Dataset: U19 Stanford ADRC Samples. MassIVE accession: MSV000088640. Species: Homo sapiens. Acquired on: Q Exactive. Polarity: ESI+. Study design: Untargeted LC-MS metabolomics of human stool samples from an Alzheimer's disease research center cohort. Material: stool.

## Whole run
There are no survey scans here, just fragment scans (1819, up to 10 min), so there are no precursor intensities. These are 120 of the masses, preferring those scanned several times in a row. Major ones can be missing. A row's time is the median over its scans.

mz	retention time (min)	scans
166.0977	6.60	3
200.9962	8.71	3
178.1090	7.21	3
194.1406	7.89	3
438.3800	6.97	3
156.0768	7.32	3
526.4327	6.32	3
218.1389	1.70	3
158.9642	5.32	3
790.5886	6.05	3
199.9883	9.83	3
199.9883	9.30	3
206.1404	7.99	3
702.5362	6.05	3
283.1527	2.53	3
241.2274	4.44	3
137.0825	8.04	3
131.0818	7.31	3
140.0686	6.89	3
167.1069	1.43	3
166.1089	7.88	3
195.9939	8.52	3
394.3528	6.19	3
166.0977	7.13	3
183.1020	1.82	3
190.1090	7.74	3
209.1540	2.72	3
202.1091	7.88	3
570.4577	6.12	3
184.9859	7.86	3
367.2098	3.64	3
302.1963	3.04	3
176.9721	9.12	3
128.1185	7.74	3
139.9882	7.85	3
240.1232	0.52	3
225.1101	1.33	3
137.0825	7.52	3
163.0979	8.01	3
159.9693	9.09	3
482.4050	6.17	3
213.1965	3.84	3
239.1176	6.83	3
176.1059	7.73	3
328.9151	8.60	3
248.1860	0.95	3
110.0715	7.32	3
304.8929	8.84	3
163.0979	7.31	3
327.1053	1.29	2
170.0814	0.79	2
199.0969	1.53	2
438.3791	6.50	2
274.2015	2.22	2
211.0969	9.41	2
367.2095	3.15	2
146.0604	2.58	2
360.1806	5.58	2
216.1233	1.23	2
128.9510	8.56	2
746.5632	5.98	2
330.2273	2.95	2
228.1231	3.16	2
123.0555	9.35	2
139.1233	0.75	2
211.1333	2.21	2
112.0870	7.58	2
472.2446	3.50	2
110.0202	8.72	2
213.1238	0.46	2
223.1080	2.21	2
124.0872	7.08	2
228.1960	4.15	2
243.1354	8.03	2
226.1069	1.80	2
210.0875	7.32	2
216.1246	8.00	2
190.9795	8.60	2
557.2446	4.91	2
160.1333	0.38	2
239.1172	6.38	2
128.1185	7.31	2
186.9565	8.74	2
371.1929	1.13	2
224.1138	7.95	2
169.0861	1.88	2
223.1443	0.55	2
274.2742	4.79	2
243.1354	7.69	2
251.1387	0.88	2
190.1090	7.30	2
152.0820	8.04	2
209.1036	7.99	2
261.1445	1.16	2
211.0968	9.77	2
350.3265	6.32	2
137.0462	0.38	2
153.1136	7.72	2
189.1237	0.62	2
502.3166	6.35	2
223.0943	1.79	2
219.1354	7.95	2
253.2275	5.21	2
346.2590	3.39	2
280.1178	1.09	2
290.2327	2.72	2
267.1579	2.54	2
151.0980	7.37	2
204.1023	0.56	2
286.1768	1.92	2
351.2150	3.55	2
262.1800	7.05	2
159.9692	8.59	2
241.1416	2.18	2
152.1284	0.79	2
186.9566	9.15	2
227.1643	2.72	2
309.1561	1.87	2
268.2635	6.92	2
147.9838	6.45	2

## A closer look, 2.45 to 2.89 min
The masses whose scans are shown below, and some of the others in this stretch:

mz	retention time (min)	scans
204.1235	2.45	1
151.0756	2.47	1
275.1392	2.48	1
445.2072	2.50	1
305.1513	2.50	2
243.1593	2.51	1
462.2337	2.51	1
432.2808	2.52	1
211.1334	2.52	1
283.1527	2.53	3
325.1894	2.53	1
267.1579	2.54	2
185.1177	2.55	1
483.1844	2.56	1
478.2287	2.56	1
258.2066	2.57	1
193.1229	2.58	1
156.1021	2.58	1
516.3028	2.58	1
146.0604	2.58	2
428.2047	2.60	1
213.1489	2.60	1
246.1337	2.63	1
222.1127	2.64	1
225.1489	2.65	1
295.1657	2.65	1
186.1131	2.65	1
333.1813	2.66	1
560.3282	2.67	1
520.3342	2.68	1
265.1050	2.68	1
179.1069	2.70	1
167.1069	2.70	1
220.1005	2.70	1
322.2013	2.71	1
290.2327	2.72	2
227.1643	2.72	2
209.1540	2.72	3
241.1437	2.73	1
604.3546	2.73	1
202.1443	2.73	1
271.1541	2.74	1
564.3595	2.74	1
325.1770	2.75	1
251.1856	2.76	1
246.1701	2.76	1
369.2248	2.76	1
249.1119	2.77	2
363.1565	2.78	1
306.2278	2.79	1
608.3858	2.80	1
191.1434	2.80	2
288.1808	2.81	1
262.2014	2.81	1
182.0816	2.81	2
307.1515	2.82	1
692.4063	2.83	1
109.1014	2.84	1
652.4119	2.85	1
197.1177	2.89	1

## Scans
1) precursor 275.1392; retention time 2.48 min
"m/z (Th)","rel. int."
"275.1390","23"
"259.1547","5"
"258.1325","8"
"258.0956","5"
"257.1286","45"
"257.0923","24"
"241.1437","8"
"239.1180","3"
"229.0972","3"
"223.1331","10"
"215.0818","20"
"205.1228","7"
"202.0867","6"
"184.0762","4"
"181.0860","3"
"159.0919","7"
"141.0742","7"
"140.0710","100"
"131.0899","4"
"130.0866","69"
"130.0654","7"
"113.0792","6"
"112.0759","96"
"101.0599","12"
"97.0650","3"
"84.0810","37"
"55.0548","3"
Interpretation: Likely formula C15H18N2O3 ([M+H]+, ion C15H19N2O3+). Confidence 0.93.
Peaks:
275.1390 precursor
257.1286 C15H17N2O2+ (loss of H2O)
215.0818 C12H11N2O2+ (loss of C3H8O)
205.1228 C13H17O2+ (loss of C2H2N2O)
202.0867 C12H12NO2+ (loss of C3H7NO)
159.0919 C10H11N2+
140.0710 C7H10NO2+
130.0866 C6H12NO2+
130.0654 C9H8N+
112.0759 C6H10NO+
101.0599 C5H9O2+
84.0810 C5H10N+
Structure candidates for C15H18N2O3 [M+H]+, most likely first:
O=C(O)CCCCNCC(=O)c1c[nH]c2ccccc12 (in silico): 0.10
something else: 0.90

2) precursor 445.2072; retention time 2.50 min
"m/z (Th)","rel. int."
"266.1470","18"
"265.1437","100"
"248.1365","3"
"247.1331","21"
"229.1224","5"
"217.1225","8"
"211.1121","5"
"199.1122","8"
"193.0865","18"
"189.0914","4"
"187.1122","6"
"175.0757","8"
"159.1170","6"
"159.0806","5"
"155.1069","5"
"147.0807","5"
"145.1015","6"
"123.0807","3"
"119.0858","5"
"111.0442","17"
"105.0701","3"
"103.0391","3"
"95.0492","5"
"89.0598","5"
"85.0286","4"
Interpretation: Level 2: C21H32O10 | [M+H]+ | O1CC2(C)CC(OC3OC(CO)C(O)C(O)C3O)CC1(C)C2(O)C=CC(C)=CC(=O)O Regioisomers cannot be ruled out by MS2. (Prenol lipids).
Peaks:
265.1437 C15H21O4+
247.1331 C15H19O3+
229.1224 C15H17O2+
217.1225 C14H17O2+
211.1121 C15H15O+
199.1122 C14H15O+
193.0865 C11H13O3+
189.0914 C12H13O2+
187.1122 C13H15O+
175.0757 C11H11O2+
159.1170 C12H15+
159.0806 C11H11O+
147.0807 C10H11O+
145.1015 C11H13+
123.0807 C8H11O+
119.0858 C9H11+
111.0442 C6H7O2+
105.0701 C8H9+
95.0492 C6H7O+
85.0286 C4H5O2+

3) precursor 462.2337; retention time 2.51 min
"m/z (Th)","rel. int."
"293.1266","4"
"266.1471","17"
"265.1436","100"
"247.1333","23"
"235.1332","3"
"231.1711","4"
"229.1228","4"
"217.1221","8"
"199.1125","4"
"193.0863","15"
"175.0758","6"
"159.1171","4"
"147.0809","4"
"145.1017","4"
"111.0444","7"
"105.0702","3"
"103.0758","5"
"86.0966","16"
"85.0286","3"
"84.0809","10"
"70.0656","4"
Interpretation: Comes out with scan 2, and the two masses fit one molecule, C21H32O10, as [M+H]+ there and [M+NH4]+ here. From this scan alone: [M+NH4]+ of C21H32O10; a weak lead is dihydrophaseic acid 4-O-glucoside, CC(C=CC1(O)C2(C)COC1(C)CC(OC1OC(CO)C(O)C(O)C1O)C2)=CC(=O)O or something close to it. Confidence 0.65. Class: Prenol lipids.
Peaks:
265.1436 C15H21O4+
247.1333 C15H19O3+
217.1221 C14H17O2+
199.1125 C14H15O+
193.0863 C11H13O3+
175.0758 C11H11O2+
159.1171 C12H15+
111.0444 C6H7O2+
103.0758 C5H11O2+
Structure candidates for C21H32O10 [M+NH4]+, most likely first:
dihydrophaseic acid 4-O-glucoside, CC(C=CC1(O)C2(C)COC1(C)CC(OC1OC(CO)C(O)C(O)C1O)C2)=CC(=O)O: 0.41
CC1C2(OC3OC(CO)C(O)C(O)C3O)CC34CC(=O)OC3(CC(O)C4C)C1(C)CO2: 0.11
something else: 0.48

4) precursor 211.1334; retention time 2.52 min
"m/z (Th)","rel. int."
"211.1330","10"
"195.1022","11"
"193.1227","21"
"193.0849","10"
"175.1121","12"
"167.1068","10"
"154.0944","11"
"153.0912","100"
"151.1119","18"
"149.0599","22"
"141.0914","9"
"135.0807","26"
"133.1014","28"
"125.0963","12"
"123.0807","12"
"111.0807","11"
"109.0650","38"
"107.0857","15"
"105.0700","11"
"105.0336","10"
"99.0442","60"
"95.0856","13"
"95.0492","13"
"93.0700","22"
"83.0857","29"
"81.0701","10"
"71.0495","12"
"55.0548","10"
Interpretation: Composition C12H19O3+; not identified further. Confidence 1.00.
Peaks:
211.1330 precursor
195.1022 C11H15O3+ (loss of CH4)
193.1227 C12H17O2+ (loss of H2O)
175.1121 C12H15O+ (loss of 2 H2O)
167.1068 C10H15O2+ (loss of C2H4O)
153.0912 C9H13O2+ (loss of C3H6O)
151.1119 C10H15O+ (loss of C2H4O2)
149.0599 C9H9O2+
141.0914 C8H13O2+ (loss of C4H6O)
135.0807 C9H11O+ (loss of C3H8O2)
133.1014 C10H13+ (loss of C2H6O3)
125.0963 C8H13O+ (loss of C4H6O2)
123.0807 C8H11O+ (loss of C4H8O2)
111.0807 C7H11O+
109.0650 C7H9O+
107.0857 C8H11+
105.0700 C8H9+
105.0336 C7H5O+
99.0442 C5H7O2+
95.0856 C7H11+
95.0492 C6H7O+
93.0700 C7H9+
83.0857 C6H11+
81.0701 C6H9+
71.0495 C4H7O+
55.0548 C4H7+

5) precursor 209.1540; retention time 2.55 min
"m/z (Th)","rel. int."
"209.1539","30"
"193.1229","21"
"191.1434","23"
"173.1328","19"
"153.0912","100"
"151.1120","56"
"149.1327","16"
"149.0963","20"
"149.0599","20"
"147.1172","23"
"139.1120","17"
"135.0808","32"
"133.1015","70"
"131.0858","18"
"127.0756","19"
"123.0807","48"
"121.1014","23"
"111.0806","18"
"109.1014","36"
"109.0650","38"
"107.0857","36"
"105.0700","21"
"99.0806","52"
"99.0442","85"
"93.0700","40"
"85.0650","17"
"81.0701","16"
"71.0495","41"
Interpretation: Composition C13H21O2+; not identified further. Confidence 1.00.
Peaks:
209.1539 precursor
193.1229 C12H17O2+ (loss of CH4)
191.1434 C13H19O+ (loss of H2O)
173.1328 C13H17+ (loss of 2 H2O)
153.0912 C9H13O2+ (loss of C4H8)
151.1120 C10H15O+ (loss of C3H6O)
149.1327 C11H17+ (loss of C2H4O2)
149.0963 C10H13O+ (loss of C3H8O)
147.1172 C11H15+ (loss of C2H6O2)
139.1120 C9H15O+ (loss of C4H6O)
135.0808 C9H11O+ (loss of C4H10O)
133.1015 C10H13+ (loss of C3H8O2)
131.0858 C10H11+
127.0756 C7H11O2+ (loss of C6H10)
123.0807 C8H11O+ (loss of C5H10O)
121.1014 C9H13+ (loss of C4H8O2)
111.0806 C7H11O+ (loss of C6H10O)
109.1014 C8H13+
109.0650 C7H9O+
107.0857 C8H11+
105.0700 C8H9+
99.0806 C6H11O+
99.0442 C5H7O2+
93.0700 C7H9+
85.0650 C5H9O+
81.0701 C6H9+
71.0495 C4H7O+

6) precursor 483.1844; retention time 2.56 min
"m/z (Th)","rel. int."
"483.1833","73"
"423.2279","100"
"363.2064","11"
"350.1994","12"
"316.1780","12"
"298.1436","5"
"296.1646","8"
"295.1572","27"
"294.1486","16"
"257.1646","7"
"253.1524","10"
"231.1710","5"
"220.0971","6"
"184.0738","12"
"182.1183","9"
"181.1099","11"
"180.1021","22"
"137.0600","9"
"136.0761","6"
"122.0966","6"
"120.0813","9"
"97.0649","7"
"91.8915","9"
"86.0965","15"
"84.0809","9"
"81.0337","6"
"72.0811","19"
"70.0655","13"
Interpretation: Low-mass fragments fit 136.0761 C8H10NO+, 122.0966 C8H12N+, 120.0813 C8H10N+, 97.0649 C6H9O+, 86.0965 C5H12N+, 84.0809 C5H10N+, 81.0337 C5H5O+, 72.0811 C4H10N+, 70.0655 C4H8N+.

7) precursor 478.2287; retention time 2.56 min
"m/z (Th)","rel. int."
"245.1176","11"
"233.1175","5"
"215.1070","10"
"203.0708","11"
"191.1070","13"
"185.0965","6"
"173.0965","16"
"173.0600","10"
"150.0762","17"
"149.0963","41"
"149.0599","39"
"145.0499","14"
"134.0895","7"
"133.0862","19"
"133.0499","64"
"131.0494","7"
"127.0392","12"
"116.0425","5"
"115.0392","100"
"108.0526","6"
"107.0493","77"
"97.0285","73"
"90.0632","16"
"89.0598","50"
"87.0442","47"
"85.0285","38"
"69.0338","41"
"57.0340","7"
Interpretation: C21H32O11, [M+NH4]+, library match (level 2). SMILES CC(CCc1ccc(O)cc1)OC1OC(COC2OCC(O)(CO)C2O)C(O)C(O)C1O Regioisomers cannot be ruled out by MS2. (Lipids and lipid-like molecules > Fatty Acyls).
Peaks:
245.1176 C15H17O3+
233.1175 C14H17O3+
215.1070 C14H15O2+
203.0708 C12H11O3+
191.1070 C12H15O2+
185.0965 C13H13O+
173.0965 C12H13O+
173.0600 C11H9O2+
150.0762 C5H12NO4+
149.0963 C10H13O+
149.0599 C9H9O2+
145.0499 C6H9O4+
133.0499 C5H9O4+
131.0494 C9H7O+
127.0392 C6H7O3+
115.0392 C5H7O3+
107.0493 C7H7O+
97.0285 C5H5O2+
87.0442 C4H7O2+
85.0285 C4H5O2+
69.0338 C4H5O+
57.0340 C3H5O+

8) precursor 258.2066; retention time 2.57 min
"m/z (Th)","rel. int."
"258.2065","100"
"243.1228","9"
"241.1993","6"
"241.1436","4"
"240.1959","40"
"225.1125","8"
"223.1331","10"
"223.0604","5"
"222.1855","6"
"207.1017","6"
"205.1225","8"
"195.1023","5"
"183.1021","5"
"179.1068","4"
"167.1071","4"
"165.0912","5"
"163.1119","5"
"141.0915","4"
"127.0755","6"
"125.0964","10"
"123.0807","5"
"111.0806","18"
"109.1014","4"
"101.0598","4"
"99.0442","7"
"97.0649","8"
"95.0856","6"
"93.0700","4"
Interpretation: Likely formula C14H27NO3 ([M+H]+, ion C14H28NO3+). Confidence 0.90.
Peaks:
258.2065 precursor
240.1959 C14H26NO2+ (loss of H2O)
222.1855 C14H24NO+ (loss of 2 H2O)
163.1119 C11H15O+
141.0915 C8H13O2+
127.0755 C7H11O2+
125.0964 C8H13O+
123.0807 C8H11O+
111.0806 C7H11O+
109.1014 C8H13+
101.0598 C5H9O2+
99.0442 C5H7O2+
97.0649 C6H9O+
95.0856 C7H11+
93.0700 C7H9+
Structure candidates for C14H27NO3 [M+H]+, most likely first:
CC1NC(CCCCCCCC(=O)O)CCC1O: 0.12
something else: 0.88

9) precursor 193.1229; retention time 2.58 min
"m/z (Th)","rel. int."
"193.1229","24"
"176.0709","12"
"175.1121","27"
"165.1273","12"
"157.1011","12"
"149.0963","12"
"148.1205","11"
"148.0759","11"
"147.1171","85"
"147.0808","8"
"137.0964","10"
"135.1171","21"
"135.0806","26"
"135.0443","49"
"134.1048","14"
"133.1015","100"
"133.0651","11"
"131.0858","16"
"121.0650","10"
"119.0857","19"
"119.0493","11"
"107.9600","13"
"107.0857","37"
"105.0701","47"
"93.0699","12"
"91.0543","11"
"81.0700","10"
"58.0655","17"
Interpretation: Composition C12H17O2+; not identified further. Confidence 1.00.
Peaks:
193.1229 precursor
175.1121 C12H15O+ (loss of H2O)
165.1273 C11H17O+ (loss of CO)
157.1011 C12H13+ (loss of 2 H2O)
149.0963 C10H13O+ (loss of C2H4O)
147.1171 C11H15+ (loss of CH2O2)
147.0808 C10H11O+ (loss of C2H6O)
137.0964 C9H13O+ (loss of C3H4O)
135.1171 C10H15+ (loss of C2H2O2)
135.0806 C9H11O+ (loss of C3H6O)
135.0443 C8H7O2+ (loss of C4H10)
133.1015 C10H13+ (loss of C2H4O2)
133.0651 C9H9O+ (loss of C3H8O)
131.0858 C10H11+ (loss of C2H6O2)
121.0650 C8H9O+ (loss of C4H8O)
119.0857 C9H11+ (loss of C3H6O2)
119.0493 C8H7O+ (loss of C4H10O)
107.0857 C8H11+ (loss of C4H6O2)
105.0701 C8H9+ (loss of C4H8O2)
93.0699 C7H9+
91.0543 C7H7+
81.0700 C6H9+

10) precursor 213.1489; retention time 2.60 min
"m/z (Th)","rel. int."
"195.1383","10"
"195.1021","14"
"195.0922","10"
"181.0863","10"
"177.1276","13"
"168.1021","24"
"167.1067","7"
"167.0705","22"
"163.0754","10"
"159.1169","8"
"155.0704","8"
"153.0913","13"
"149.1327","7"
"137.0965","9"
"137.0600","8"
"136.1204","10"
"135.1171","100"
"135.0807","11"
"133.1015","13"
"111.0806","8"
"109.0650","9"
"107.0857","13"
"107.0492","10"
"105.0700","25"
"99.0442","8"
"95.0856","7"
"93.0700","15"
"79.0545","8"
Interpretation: Likely formula C12H20O3 ([M+H]+, ion C12H21O3+). Confidence 0.95.
Peaks:
195.1383 C12H19O2+ (loss of H2O)
177.1276 C12H17O+ (loss of 2 H2O)
167.1067 C10H15O2+ (loss of C2H6O)
159.1169 C12H15+ (loss of 3 H2O)
155.0704 C8H11O3+ (loss of C4H10)
153.0913 C9H13O2+ (loss of C3H8O)
149.1327 C11H17+ (loss of CH2O2 + H2O)
137.0965 C9H13O+ (loss of C3H8O2)
135.1171 C10H15+ (loss of C2H6O3)
135.0807 C9H11O+
133.1015 C10H13+
111.0806 C7H11O+
109.0650 C7H9O+
107.0857 C8H11+
107.0492 C7H7O+
105.0700 C8H9+
99.0442 C5H7O2+
95.0856 C7H11+
93.0700 C7H9+
79.0545 C6H7+

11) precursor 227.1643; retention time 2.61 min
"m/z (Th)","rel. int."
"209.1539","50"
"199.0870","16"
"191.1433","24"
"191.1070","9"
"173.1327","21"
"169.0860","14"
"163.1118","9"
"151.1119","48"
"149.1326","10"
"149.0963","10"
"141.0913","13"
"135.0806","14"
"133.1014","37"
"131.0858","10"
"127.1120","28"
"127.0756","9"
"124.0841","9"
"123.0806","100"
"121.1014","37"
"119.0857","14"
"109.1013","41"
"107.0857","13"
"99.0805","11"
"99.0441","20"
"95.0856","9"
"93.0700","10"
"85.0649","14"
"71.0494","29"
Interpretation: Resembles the [M+H]+ spectrum of 7-methylidene-10-oxo-4-propan-2-ylundec-5-enoic acid (C=C(C=CC(CCC(=O)O)C(C)C)CCC(C)=O, m/z 253.1798); the precursor differs by -C2H2. So [M+H]+ of C13H22O3. The link is tentative.
Peaks:
209.1539 C13H21O2+ (loss of H2O)
191.1433 C13H19O+ (loss of 2 H2O)
173.1327 C13H17+ (loss of 3 H2O)
163.1118 C11H15O+
151.1119 C10H15O+ (loss of C3H8O2)
149.1326 C11H17+ (loss of C2H6O3)
149.0963 C10H13O+
141.0913 C8H13O2+ (loss of C5H10O)
133.1014 C10H13+
131.0858 C10H11+
127.1120 C8H15O+
127.0756 C7H11O2+
123.0806 C8H11O+
121.1014 C9H13+
119.0857 C9H11+
109.1013 C8H13+
107.0857 C8H11+
99.0441 C5H7O2+
95.0856 C7H11+
93.0700 C7H9+
85.0649 C5H9O+
71.0494 C4H7O+

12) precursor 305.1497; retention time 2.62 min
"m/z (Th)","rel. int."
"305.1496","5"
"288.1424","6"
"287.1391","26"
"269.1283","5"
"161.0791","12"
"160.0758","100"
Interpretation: Likely formula C16H20N2O4 ([M+H]+, ion C16H21N2O4+). Confidence 1.00. Class: Indoles and derivatives.
Peaks:
305.1496 precursor
287.1391 C16H19N2O3+ (loss of H2O)
269.1283 C16H17N2O2+ (loss of 2 H2O)
160.0758 C10H10NO+
Structure candidates for C16H20N2O4 [M+H]+, most likely first:
O=C(O)CCCCC(=O)NCCc1c[nH]c2ccc(O)cc12 (in silico): 0.20
something else: 0.80

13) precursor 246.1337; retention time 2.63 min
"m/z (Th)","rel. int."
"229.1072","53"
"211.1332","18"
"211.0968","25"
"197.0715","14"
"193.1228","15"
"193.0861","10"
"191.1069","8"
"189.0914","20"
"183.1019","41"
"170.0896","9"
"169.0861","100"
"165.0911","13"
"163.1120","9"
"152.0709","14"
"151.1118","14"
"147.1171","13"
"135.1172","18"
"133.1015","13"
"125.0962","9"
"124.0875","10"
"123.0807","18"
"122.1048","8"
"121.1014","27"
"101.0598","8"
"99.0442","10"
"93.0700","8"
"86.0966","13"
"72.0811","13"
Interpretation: Likely formula C11H16O5 ([M+NH4]+, ion C11H20NO5+). Confidence 0.98.
Peaks:
229.1072 C11H17O5+ (loss of NH3)
211.0968 C11H15O4+ (loss of H2O + NH3)
193.0861 C11H13O3+ (loss of 2 H2O + NH3)
183.1019 C10H15O3+ (loss of CH5NO2)
169.0861 C9H13O3+ (loss of C2H7NO2)
165.0911 C10H13O2+
152.0709 C8H10NO2+
151.1118 C10H15O+ (loss of CH5NO4)
135.1172 C10H15+
133.1015 C10H13+
125.0962 C8H13O+
123.0807 C8H11O+
121.1014 C9H13+
101.0598 C5H9O2+
99.0442 C5H7O2+
93.0700 C7H9+

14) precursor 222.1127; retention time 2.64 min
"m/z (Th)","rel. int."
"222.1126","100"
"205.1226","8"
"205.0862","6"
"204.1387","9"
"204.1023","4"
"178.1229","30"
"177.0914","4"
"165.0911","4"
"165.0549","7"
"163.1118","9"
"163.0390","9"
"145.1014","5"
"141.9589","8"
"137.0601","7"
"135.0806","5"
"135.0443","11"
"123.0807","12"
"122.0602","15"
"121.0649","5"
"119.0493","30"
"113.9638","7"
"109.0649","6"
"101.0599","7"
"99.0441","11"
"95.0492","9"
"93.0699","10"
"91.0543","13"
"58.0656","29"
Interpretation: Composition C12H16NO3+; not identified further. Confidence 0.98.
Peaks:
222.1126 precursor
205.0862 C12H13O3+ (loss of NH3)
204.1023 C12H14NO2+ (loss of H2O)
178.1229 C11H16NO+ (loss of CO2)
177.0914 C11H13O2+ (loss of CH3NO)
165.0911 C10H13O2+ (loss of C2H3NO)
165.0549 C9H9O3+ (loss of C3H7N)
163.1118 C11H15O+ (loss of CHNO2)
163.0390 C9H7O3+ (loss of C3H9N)
145.1014 C11H13+ (loss of CH3NO3)
137.0601 C8H9O2+ (loss of C4H7NO)
135.0806 C9H11O+ (loss of C3H5NO2)
135.0443 C8H7O2+ (loss of C4H9NO)
123.0807 C8H11O+ (loss of C4H5NO2)
122.0602 C7H8NO+
121.0649 C8H9O+
119.0493 C8H7O+
109.0649 C7H9O+
101.0599 C5H9O2+
99.0441 C5H7O2+
95.0492 C6H7O+
93.0699 C7H9+
91.0543 C7H7+
58.0656 C3H8N+

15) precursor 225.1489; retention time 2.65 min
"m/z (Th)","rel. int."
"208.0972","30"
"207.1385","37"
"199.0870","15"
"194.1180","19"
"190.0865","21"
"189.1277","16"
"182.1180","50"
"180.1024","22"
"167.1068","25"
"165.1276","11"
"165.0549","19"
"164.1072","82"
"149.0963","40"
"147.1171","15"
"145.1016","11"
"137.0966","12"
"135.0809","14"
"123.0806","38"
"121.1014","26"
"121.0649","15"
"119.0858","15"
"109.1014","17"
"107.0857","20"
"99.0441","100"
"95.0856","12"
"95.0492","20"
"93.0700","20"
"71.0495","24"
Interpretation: Likely formula C13H20O3 ([M+H]+, ion C13H21O3+). Confidence 0.96.
Peaks:
207.1385 C13H19O2+ (loss of H2O)
189.1277 C13H17O+ (loss of 2 H2O)
167.1068 C10H15O2+ (loss of C3H6O)
165.1276 C11H17O+ (loss of C2H4O2)
149.0963 C10H13O+ (loss of C3H8O2)
147.1171 C11H15+ (loss of C2H6O3)
145.1016 C11H13+
137.0966 C9H13O+ (loss of C4H8O2)
135.0809 C9H11O+ (loss of C4H10O2)
123.0806 C8H11O+
121.1014 C9H13+
121.0649 C8H9O+
119.0858 C9H11+
109.1014 C8H13+
107.0857 C8H11+
99.0441 C5H7O2+
95.0856 C7H11+
95.0492 C6H7O+
93.0700 C7H9+
71.0495 C4H7O+

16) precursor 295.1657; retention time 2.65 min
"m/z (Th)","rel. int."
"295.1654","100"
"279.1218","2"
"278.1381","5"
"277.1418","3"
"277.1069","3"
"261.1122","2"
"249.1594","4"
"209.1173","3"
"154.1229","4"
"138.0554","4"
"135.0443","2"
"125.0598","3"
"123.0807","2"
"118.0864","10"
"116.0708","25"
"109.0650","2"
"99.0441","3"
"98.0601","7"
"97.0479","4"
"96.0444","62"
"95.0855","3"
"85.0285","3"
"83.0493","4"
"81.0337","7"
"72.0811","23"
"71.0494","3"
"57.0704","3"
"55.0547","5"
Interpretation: Composition C15H23N2O4+; not identified further. Confidence 0.93. Class: Carboxylic acids and derivatives.
Peaks:
295.1654 precursor
278.1381 C15H20NO4+ (loss of NH3)
249.1594 C14H21N2O2+ (loss of CH2O2)
209.1173 C12H17O3+ (loss of C3H6N2O)
154.1229 C9H16NO+
138.0554 C7H8NO2+
125.0598 C7H9O2+
118.0864 C5H12NO2+
116.0708 C5H10NO2+
99.0441 C5H7O2+
98.0601 C5H8NO+
96.0444 C5H6NO+
95.0855 C7H11+
85.0285 C4H5O2+
83.0493 C5H7O+
81.0337 C5H5O+
72.0811 C4H10N+
71.0494 C4H7O+
57.0704 C4H9+
55.0547 C4H7+

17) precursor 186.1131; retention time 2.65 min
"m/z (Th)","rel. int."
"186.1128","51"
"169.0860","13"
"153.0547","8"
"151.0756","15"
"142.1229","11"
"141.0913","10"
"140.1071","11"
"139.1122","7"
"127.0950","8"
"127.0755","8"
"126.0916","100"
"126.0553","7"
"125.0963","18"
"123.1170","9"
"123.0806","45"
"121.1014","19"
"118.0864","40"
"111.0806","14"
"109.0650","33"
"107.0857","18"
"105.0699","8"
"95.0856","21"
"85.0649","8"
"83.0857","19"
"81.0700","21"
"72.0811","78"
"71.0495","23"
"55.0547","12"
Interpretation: Likely formula C9H15NO3 ([M+H]+, ion C9H16NO3+). Confidence 0.82.
Peaks:
186.1128 precursor
169.0860 C9H13O3+ (loss of NH3)
151.0756 C9H11O2+ (loss of H2O + NH3)
142.1229 C8H16NO+ (loss of CO2)
141.0913 C8H13O2+ (loss of CH3NO)
140.1071 C8H14NO+ (loss of CH2O2)
127.0755 C7H11O2+ (loss of C2H5NO)
126.0916 C7H12NO+ (loss of C2H4O2)
126.0553 C6H8NO2+ (loss of C3H8O)
125.0963 C8H13O+ (loss of CH3NO2)
123.0806 C8H11O+ (loss of CH5NO2)
118.0864 C5H12NO2+ (loss of C4H4O)
111.0806 C7H11O+ (loss of C2H5NO2)
109.0650 C7H9O+ (loss of C2H7NO2)
107.0857 C8H11+ (loss of CH5NO3)
105.0699 C8H9+
95.0856 C7H11+ (loss of C2H5NO3)
85.0649 C5H9O+
83.0857 C6H11+
81.0700 C6H9+
72.0811 C4H10N+
71.0495 C4H7O+
55.0547 C4H7+

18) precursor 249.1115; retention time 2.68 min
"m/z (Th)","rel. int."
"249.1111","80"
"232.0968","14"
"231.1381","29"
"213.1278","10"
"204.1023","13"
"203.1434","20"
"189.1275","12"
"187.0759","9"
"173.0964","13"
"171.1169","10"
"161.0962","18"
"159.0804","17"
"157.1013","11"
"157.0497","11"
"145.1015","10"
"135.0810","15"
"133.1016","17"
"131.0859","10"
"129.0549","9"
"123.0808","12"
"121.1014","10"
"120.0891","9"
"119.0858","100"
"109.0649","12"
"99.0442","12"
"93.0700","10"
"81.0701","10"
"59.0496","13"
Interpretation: Ion formula probably C14H17O4+. This scan alone may not settle the call. Confidence 0.88.
Peaks:
249.1111 precursor
187.0759 C12H11O2+ (loss of C2H6O2)
173.0964 C12H13O+ (loss of C2H4O3)
171.1169 C13H15+ (loss of CH2O4)
161.0962 C11H13O+ (loss of C3H4O3)
159.0804 C11H11O+ (loss of C3H6O3)
157.1013 C12H13+ (loss of C2H4O4)
157.0497 C7H9O4+ (loss of C7H8)
145.1015 C11H13+
135.0810 C9H11O+
133.1016 C10H13+
131.0859 C10H11+
129.0549 C6H9O3+
123.0808 C8H11O+
121.1014 C9H13+
119.0858 C9H11+
109.0649 C7H9O+
99.0442 C5H7O2+
93.0700 C7H9+
81.0701 C6H9+
59.0496 C3H7O+

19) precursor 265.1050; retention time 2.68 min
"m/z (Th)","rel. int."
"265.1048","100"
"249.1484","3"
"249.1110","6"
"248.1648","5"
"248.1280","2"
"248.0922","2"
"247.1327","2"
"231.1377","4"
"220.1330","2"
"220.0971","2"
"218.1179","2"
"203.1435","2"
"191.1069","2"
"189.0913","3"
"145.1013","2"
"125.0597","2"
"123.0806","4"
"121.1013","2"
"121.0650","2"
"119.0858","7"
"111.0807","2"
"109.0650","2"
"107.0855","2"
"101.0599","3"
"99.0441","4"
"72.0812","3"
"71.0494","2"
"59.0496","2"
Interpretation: Ion formula probably C12H18NaO5+. Confidence 0.63.
Peaks:
265.1048 precursor
191.1069 C12H15O2+
189.0913 C12H13O2+
145.1013 C11H13+
125.0597 C7H9O2+
123.0806 C8H11O+
121.1013 C9H13+
121.0650 C8H9O+
119.0858 C9H11+
111.0807 C7H11O+
109.0650 C7H9O+
107.0855 C8H11+
101.0599 C5H9O2+
99.0441 C5H7O2+
71.0494 C4H7O+
59.0496 C3H7O+

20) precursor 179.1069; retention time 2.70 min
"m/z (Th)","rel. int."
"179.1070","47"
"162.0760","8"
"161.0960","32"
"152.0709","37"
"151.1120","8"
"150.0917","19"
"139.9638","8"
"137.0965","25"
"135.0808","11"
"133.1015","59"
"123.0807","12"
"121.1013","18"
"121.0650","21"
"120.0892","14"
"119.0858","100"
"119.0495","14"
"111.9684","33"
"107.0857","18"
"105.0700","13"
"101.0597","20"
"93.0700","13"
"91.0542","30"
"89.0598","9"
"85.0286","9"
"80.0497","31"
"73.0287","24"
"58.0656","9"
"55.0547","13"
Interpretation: Likely formula C11H14O2 ([M+H]+, ion C11H15O2+). This scan alone may not settle the call. Confidence 0.76.
Peaks:
179.1070 precursor
161.0960 C11H13O+ (loss of H2O)
151.1120 C10H15O+ (loss of CO)
137.0965 C9H13O+ (loss of C2H2O)
135.0808 C9H11O+ (loss of C2H4O)
133.1015 C10H13+ (loss of CH2O2)
123.0807 C8H11O+ (loss of C3H4O)
121.1013 C9H13+ (loss of C2H2O2)
121.0650 C8H9O+ (loss of C3H6O)
119.0858 C9H11+ (loss of C2H4O2)
119.0495 C8H7O+ (loss of C3H8O)
107.0857 C8H11+ (loss of C3H4O2)
105.0700 C8H9+ (loss of C3H6O2)
101.0597 C5H9O2+ (loss of C6H6)
93.0700 C7H9+ (loss of C4H6O2)
91.0542 C7H7+ (loss of C4H8O2)
85.0286 C4H5O2+ (loss of C7H10)
73.0287 C3H5O2+
55.0547 C4H7+

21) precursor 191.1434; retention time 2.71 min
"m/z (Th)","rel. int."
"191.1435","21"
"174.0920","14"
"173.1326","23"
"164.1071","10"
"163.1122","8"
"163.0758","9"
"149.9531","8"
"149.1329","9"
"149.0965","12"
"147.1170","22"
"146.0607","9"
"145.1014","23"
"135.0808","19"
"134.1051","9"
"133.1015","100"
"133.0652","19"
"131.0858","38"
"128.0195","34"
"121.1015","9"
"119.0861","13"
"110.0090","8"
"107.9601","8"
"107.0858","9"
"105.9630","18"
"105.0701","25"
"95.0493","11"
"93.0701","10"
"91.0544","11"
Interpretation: Comes out with scan 11, and the two masses fit one molecule, C13H22O3, as [M+H]+ there and [M+H-2H2O]+ here. That would make the ion C13H19O+.
Peaks:
191.1435 precursor
173.1326 C13H17+ (loss of H2O)
163.1122 C11H15O+ (loss of C2H4)
149.1329 C11H17+ (loss of C2H2O)
149.0965 C10H13O+ (loss of C3H6)
147.1170 C11H15+ (loss of C2H4O)
145.1014 C11H13+ (loss of C2H6O)
135.0808 C9H11O+ (loss of C4H8)
133.1015 C10H13+ (loss of C3H6O)
133.0652 C9H9O+ (loss of C4H10)
131.0858 C10H11+ (loss of C3H8O)
121.1015 C9H13+ (loss of C4H6O)
119.0861 C9H11+ (loss of C4H8O)
107.0858 C8H11+ (loss of C5H8O)
105.0701 C8H9+ (loss of C5H10O)
95.0493 C6H7O+ (loss of C7H12)
93.0701 C7H9+ (loss of C6H10O)
91.0544 C7H7+

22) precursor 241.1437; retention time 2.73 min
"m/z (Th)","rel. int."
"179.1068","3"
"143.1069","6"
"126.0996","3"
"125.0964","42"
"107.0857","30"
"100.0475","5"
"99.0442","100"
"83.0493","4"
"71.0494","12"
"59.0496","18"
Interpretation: Composition C13H21O4+; not identified further. Confidence 0.99.
Peaks:
143.1069 C8H15O2+ (loss of C5H6O2)
125.0964 C8H13O+
107.0857 C8H11+
99.0442 C5H7O2+
71.0494 C4H7O+
59.0496 C3H7O+

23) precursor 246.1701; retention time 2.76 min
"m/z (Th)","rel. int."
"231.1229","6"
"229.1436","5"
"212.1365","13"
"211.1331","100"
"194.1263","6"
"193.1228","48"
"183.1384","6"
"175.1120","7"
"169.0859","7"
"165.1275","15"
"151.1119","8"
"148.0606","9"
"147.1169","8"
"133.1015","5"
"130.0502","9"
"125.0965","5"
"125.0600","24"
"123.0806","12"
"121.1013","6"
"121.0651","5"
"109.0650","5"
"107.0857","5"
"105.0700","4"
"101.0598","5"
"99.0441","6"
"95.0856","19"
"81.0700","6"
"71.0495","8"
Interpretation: Composition C12H24NO4+; not identified further. Confidence 1.00.
Peaks:
229.1436 C12H21O4+ (loss of NH3)
211.1331 C12H19O3+ (loss of H2O + NH3)
193.1228 C12H17O2+ (loss of 2 H2O + NH3)
183.1384 C11H19O2+ (loss of CH5NO2)
175.1120 C12H15O+
169.0859 C9H13O3+
165.1275 C11H17O+
151.1119 C10H15O+
147.1169 C11H15+
133.1015 C10H13+
125.0965 C8H13O+
125.0600 C7H9O2+
123.0806 C8H11O+
121.1013 C9H13+
121.0651 C8H9O+
109.0650 C7H9O+
107.0857 C8H11+
105.0700 C8H9+
101.0598 C5H9O2+
99.0441 C5H7O2+
95.0856 C7H11+
81.0700 C6H9+
71.0495 C4H7O+

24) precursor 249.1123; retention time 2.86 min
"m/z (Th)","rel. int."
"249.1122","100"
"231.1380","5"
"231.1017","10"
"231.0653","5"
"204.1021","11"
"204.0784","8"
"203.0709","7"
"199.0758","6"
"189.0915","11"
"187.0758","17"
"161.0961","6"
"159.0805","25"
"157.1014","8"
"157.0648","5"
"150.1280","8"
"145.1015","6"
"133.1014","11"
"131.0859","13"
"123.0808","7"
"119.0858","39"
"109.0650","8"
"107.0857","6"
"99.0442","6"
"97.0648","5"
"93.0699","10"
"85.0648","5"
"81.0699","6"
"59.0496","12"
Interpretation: Composition C14H17O4+; not identified further. Confidence 1.00.
Peaks:
249.1122 precursor
231.1017 C14H15O3+ (loss of H2O)
204.0784 C12H12O3+•
203.0709 C12H11O3+ (loss of C2H6O)
199.0758 C13H11O2+
189.0915 C12H13O2+ (loss of C2H4O2)
187.0758 C12H11O2+ (loss of C2H6O2)
161.0961 C11H13O+ (loss of C3H4O3)
159.0805 C11H11O+ (loss of C3H6O3)
157.1014 C12H13+ (loss of C2H4O4)
157.0648 C11H9O+ (loss of C3H8O3)
145.1015 C11H13+
133.1014 C10H13+
131.0859 C10H11+
123.0808 C8H11O+
119.0858 C9H11+
109.0650 C7H9O+
107.0857 C8H11+
99.0442 C5H7O2+
97.0648 C6H9O+
93.0699 C7H9+
85.0648 C5H9O+
81.0699 C6H9+
59.0496 C3H7O+

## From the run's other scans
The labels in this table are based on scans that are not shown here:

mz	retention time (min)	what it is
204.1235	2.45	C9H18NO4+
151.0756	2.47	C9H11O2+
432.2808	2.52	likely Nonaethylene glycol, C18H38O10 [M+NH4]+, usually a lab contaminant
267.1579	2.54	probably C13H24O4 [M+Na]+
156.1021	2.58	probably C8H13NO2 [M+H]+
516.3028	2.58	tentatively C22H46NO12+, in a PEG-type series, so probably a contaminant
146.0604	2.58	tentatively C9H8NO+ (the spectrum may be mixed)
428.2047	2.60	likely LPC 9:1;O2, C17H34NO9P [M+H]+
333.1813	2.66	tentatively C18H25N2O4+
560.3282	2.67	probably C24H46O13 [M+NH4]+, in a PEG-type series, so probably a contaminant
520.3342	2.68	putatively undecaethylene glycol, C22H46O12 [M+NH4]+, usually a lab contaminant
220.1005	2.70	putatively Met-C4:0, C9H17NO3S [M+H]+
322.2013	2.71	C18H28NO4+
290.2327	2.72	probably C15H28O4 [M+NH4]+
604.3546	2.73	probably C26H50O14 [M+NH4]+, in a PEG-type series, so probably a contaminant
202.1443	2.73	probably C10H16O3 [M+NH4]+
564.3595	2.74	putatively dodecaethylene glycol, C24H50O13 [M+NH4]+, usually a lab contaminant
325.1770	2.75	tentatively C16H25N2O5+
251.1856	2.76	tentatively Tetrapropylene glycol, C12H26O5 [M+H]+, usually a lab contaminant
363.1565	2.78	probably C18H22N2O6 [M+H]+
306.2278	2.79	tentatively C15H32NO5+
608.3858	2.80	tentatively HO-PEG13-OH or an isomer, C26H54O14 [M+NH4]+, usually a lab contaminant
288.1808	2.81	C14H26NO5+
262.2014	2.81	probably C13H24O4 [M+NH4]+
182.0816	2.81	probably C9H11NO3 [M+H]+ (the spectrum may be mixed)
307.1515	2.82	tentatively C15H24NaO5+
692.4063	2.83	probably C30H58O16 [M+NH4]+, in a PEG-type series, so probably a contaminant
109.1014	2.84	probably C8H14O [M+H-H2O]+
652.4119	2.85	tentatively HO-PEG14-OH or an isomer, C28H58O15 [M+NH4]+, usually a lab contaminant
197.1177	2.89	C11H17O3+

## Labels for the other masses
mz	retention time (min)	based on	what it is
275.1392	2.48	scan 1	probably C15H18N2O3 [M+H]+
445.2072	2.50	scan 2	putatively CC(C=CC1(O)C2(C)COC1(C)CC(OC1OC(CO)C(O)C(O)C1O)C2)=CC(=O)O or an isomer, C21H32O10 [M+H]+
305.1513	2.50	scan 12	probably C16H20N2O4 [M+H]+
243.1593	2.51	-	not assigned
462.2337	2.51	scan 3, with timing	tentatively dihydrophaseic acid 4-O-glucoside or an isomer, C21H32O10 [M+NH4]+, though it may just be [M+NH4]+ of the molecule that gives 445.2072 (C21H32O10)
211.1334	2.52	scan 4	C12H19O3+
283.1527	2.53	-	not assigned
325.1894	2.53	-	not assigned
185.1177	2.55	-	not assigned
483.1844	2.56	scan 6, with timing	probably [M+Na]+ of the molecule that gives 478.2287 (C21H32O11)
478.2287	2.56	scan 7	putatively CC(CCc1ccc(O)cc1)OC1OC(COC2OCC(O)(CO)C2O)C(O)C(O)C1O or an isomer, C21H32O11 [M+NH4]+
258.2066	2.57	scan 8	probably C14H27NO3 [M+H]+
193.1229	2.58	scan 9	C12H17O2+
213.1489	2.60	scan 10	probably C12H20O3 [M+H]+
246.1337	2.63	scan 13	probably C11H16O5 [M+NH4]+
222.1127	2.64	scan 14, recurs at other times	C12H16NO3+ (perhaps background, or a peak's tail)
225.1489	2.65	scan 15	probably C13H20O3 [M+H]+
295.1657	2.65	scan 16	C15H23N2O4+
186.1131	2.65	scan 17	probably C9H15NO3 [M+H]+
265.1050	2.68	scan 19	tentatively C12H18NaO5+
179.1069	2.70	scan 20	probably C11H14O2 [M+H]+
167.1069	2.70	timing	probably [M+H-H2O]+ of the molecule that gives 202.1443 (C10H16O3)
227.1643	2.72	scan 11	probably C13H22O3 [M+H]+
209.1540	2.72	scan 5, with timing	probably [M+H-H2O]+ of the molecule that gives 227.1643 (C13H22O3)
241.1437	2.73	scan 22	C13H21O4+
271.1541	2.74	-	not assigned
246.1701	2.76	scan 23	C12H24NO4+
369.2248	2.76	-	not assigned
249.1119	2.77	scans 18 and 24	tentatively C14H17O4+
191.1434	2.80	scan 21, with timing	probably [M+H-2H2O]+ of the molecule that gives 227.1643 (C13H22O3)

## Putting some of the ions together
- At 2.56 min, 2 masses probably come from one molecule, putatively CC(CCc1ccc(O)cc1)OC1OC(COC2OCC(O)(CO)C2O)C(O)C(O)C1O or an isomer (C21H32O11): 478.2287 [M+NH4]+ and 483.1844 [M+Na]+.
- At 2.72 min, 3 masses probably come from one molecule, C13H22O3: 227.1643 [M+H]+, 209.1540 [M+H-H2O]+ and 191.1434 [M+H-2H2O]+.
- At 2.73 min, 2 masses probably come from one molecule, C10H16O3: 202.1443 [M+NH4]+ and 167.1069 [M+H-H2O]+.